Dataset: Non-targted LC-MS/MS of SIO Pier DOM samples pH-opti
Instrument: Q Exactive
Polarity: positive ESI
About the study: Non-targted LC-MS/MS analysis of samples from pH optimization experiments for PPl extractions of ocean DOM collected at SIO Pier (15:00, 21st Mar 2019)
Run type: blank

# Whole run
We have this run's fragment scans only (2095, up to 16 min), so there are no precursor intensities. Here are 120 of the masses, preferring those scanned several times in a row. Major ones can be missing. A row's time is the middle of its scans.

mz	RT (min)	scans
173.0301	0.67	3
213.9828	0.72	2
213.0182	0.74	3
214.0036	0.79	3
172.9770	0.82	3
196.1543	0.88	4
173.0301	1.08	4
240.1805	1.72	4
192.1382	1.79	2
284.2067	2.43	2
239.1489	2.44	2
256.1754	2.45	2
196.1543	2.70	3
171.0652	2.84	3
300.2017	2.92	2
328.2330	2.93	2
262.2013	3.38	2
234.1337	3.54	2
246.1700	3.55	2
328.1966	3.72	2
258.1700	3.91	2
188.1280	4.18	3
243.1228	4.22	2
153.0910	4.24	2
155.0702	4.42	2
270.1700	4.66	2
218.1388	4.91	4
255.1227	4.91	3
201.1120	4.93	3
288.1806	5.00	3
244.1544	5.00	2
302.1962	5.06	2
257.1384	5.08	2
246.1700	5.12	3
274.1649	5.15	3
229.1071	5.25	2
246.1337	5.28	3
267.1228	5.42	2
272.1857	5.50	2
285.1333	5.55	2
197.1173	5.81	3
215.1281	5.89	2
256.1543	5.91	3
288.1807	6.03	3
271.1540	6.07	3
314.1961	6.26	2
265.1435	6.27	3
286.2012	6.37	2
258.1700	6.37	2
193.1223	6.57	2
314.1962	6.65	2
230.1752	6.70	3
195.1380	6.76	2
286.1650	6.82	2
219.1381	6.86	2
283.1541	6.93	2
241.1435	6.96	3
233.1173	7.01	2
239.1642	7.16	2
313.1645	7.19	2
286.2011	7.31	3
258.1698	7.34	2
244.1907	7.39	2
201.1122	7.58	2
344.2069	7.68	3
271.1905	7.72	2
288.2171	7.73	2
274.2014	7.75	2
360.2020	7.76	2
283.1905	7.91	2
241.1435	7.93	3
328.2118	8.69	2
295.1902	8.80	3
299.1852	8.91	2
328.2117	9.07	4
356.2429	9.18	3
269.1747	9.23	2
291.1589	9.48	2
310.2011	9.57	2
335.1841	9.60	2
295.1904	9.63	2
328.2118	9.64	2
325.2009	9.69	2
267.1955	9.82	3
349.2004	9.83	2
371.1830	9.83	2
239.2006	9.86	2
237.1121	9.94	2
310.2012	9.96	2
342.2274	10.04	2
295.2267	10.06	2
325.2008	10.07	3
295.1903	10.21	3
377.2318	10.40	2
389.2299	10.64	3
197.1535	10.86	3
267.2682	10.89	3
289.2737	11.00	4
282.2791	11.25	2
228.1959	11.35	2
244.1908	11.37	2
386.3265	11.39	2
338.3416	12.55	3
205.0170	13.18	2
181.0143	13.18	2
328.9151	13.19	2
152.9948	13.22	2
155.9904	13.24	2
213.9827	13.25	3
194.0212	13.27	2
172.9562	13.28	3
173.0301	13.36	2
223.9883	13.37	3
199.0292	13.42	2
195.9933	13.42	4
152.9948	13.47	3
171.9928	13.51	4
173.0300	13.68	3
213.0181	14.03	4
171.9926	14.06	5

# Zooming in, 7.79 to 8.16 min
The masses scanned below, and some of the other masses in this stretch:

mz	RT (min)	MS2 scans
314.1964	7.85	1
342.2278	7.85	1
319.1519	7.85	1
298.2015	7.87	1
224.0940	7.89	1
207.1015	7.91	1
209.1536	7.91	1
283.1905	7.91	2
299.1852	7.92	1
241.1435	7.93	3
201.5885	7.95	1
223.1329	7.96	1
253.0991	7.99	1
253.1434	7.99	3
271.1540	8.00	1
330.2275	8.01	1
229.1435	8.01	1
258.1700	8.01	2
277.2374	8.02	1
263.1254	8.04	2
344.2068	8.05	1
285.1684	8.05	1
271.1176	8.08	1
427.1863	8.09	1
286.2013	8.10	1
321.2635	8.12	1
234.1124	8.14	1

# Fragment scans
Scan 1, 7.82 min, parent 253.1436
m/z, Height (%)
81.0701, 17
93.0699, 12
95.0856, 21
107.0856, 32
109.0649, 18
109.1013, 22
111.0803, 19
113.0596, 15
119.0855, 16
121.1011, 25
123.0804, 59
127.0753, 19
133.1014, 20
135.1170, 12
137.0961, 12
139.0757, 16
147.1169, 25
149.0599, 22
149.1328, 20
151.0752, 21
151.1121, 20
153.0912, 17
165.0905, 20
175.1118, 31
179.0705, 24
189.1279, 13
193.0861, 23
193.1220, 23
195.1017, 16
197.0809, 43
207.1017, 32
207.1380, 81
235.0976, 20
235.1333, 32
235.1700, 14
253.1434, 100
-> Ion formula C14H21O4+; adduct and structure open.

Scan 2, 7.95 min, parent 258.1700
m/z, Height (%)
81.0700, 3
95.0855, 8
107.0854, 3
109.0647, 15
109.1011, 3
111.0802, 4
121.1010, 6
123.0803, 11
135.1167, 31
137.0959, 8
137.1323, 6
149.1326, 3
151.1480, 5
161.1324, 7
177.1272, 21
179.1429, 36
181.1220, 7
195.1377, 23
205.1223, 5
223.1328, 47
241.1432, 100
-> Ion formula C13H24NO4+; adduct and structure open.

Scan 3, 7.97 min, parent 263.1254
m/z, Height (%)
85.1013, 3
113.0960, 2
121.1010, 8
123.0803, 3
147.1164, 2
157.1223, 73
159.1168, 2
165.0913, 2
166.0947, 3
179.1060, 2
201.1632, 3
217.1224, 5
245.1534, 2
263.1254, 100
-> Ion formula C13H20NaO4+; adduct and structure open. This ion alone may not settle the call.

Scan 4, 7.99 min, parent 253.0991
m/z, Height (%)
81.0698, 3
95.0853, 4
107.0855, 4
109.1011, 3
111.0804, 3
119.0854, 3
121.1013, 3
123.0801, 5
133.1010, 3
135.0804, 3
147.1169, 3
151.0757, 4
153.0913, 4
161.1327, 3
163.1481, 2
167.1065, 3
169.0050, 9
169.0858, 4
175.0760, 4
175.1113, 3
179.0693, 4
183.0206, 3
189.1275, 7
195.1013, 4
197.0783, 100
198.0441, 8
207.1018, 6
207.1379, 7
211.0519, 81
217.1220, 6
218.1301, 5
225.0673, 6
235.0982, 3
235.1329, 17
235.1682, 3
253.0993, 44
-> Likely metal adduct ion.

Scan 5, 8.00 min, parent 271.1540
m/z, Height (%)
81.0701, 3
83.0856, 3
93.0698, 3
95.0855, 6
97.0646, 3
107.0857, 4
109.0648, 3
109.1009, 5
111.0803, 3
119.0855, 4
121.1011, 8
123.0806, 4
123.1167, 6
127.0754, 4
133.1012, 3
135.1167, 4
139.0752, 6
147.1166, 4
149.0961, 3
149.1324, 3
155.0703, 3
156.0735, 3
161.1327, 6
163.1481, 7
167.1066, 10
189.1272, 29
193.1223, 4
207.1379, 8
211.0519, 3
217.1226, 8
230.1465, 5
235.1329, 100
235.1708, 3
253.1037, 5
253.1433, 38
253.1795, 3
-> Ion formula C14H23O5+; adduct and structure open.

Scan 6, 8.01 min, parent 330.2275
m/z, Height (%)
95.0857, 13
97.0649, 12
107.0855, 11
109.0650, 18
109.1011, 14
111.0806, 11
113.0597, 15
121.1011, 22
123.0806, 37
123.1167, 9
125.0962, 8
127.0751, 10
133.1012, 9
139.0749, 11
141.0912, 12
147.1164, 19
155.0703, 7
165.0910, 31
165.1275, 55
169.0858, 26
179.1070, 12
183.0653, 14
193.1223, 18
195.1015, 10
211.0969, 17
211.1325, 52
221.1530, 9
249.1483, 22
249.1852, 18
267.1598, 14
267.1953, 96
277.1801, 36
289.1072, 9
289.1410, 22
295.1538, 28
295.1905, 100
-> C17H32NO5+; most likely C17H28O5 as [M+NH4]+. No structure assigned.

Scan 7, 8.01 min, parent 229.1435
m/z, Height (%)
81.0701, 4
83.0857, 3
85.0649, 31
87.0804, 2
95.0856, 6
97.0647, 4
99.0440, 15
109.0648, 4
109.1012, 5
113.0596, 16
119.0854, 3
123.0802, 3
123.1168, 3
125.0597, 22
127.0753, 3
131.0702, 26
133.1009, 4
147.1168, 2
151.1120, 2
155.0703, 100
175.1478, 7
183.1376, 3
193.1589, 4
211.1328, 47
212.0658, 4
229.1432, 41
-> C12H21O4+; most likely C12H20O4 as [M+H]+. No structure assigned.

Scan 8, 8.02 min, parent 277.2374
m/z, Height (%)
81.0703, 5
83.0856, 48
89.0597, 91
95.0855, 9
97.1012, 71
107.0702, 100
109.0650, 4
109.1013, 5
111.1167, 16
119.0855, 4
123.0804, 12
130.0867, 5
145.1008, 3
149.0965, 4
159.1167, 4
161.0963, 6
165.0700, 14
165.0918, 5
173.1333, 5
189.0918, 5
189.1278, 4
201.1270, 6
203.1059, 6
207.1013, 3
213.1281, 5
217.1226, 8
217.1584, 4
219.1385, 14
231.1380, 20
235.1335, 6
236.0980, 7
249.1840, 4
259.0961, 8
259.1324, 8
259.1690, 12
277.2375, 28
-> C15H33O4+; most likely C15H32O4 as [M+H]+. No structure assigned.
Candidates for C15H32O4 [M+H]+, with the chance of each: 1-[2-(2-hydroxyethoxy)ethoxy]undecan-2-ol, CCCCCCCCCC(O)COCCOCCO, p=9%; OCCCCCCCCCCCOCCOCCO (in silico), p=5%; not listed, p=86%

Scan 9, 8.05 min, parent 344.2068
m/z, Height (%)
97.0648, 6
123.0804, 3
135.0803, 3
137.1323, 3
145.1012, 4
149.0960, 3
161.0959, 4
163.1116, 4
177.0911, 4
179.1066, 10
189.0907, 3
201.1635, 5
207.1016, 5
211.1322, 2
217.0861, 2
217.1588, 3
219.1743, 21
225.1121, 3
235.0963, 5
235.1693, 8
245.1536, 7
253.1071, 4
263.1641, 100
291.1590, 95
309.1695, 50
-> C17H30NO6+; most likely C17H26O6 as [M+NH4]+. No structure assigned.

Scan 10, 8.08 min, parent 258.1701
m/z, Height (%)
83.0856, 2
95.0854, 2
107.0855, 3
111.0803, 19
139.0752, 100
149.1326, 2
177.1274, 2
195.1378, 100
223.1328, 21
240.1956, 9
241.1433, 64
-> Ion formula C13H24NO4+; adduct and structure open.

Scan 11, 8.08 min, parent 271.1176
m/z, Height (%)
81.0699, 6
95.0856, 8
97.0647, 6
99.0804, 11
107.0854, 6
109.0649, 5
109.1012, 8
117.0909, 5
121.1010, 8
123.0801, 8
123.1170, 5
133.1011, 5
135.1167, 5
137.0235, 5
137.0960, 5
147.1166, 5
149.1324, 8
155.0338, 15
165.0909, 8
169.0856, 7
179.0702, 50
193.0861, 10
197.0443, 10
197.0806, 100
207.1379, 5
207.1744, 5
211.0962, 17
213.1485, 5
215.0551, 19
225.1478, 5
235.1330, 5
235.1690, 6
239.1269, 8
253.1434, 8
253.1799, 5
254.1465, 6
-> C13H19O6+; most likely C13H18O6 as [M+H]+. No structure assigned.

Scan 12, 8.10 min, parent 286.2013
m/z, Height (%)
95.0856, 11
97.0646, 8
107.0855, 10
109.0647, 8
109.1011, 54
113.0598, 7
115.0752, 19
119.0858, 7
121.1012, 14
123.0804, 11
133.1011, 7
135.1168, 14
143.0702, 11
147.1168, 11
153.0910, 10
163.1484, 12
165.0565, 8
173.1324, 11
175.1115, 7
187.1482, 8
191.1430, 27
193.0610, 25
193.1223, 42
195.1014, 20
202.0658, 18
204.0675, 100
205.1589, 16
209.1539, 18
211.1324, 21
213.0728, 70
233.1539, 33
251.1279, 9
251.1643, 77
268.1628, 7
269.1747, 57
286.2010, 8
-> C15H28NO4+; most likely C15H24O4 as [M+NH4]+. No structure assigned.

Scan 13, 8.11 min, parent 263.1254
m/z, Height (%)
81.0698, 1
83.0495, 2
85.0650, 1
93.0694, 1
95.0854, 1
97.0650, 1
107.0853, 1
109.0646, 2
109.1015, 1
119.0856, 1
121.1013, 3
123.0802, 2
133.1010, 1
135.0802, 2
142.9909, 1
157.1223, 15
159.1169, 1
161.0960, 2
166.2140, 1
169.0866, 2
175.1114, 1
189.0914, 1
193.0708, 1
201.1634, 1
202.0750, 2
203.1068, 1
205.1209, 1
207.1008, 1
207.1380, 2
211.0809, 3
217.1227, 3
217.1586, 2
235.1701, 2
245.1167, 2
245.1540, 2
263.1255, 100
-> Ion formula C13H20NaO4+; adduct and structure open. This ion alone may not settle the call.

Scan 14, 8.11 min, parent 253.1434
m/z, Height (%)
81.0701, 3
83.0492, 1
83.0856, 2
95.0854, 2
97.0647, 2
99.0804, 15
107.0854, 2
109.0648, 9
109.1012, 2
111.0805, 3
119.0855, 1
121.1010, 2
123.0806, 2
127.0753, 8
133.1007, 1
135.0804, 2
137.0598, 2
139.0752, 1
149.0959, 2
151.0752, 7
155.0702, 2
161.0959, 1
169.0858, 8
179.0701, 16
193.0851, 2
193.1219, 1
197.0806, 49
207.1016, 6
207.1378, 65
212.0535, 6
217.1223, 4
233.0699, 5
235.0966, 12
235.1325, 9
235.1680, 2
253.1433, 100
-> C14H21O4+; most likely C14H20O4 as [M+H]+. No structure assigned.

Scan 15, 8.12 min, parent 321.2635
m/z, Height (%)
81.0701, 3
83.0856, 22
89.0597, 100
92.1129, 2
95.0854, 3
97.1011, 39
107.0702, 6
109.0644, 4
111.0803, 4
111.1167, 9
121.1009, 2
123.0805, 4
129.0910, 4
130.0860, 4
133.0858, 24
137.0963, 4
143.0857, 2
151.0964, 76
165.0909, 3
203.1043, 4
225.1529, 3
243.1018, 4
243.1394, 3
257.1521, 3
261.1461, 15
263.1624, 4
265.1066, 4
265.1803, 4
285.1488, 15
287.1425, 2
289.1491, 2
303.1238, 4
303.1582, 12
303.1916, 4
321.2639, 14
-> C17H37O5+; most likely C17H36O5 as [M+H]+. No structure assigned.
Candidates for C17H36O5 [M+H]+, with the chance of each: 11-[2-[2-(2-hydroxyethoxy)ethoxy]ethoxy]undecan-1-ol, OCCCCCCCCCCCOCCOCCOCCO, p=6%; 1-[2-[2-(2-hydroxyethoxy)ethoxy]ethoxy]undecan-2-ol, CCCCCCCCCC(O)COCCOCCOCCO, p=5%; not listed, p=89%

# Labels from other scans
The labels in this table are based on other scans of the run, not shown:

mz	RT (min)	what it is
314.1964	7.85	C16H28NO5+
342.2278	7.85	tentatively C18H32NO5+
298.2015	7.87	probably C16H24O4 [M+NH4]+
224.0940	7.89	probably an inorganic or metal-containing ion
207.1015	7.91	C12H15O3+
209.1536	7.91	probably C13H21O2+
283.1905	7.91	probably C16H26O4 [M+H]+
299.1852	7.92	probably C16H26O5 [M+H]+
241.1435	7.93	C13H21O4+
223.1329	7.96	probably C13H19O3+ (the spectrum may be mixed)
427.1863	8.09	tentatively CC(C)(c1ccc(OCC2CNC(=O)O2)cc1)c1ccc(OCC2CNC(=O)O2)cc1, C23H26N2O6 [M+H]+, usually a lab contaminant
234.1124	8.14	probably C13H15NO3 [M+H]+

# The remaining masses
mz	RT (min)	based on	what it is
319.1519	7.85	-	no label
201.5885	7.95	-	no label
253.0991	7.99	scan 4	probably a metal adduct ion
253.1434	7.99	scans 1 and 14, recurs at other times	probably C14H20O4 [M+H]+ (perhaps background, or a peak's tail)
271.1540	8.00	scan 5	C14H23O5+
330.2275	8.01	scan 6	probably C17H28O5 [M+NH4]+
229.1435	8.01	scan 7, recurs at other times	probably C12H20O4 [M+H]+ (perhaps background, or a peak's tail)
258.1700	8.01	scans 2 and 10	C13H24NO4+
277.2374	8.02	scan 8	probably C15H32O4 [M+H]+
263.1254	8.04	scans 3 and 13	probably C13H20NaO4+
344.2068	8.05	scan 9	probably C17H26O6 [M+NH4]+
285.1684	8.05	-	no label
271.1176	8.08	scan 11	probably C13H18O6 [M+H]+
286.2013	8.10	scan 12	probably C15H24O4 [M+NH4]+
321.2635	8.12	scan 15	probably C17H36O5 [M+H]+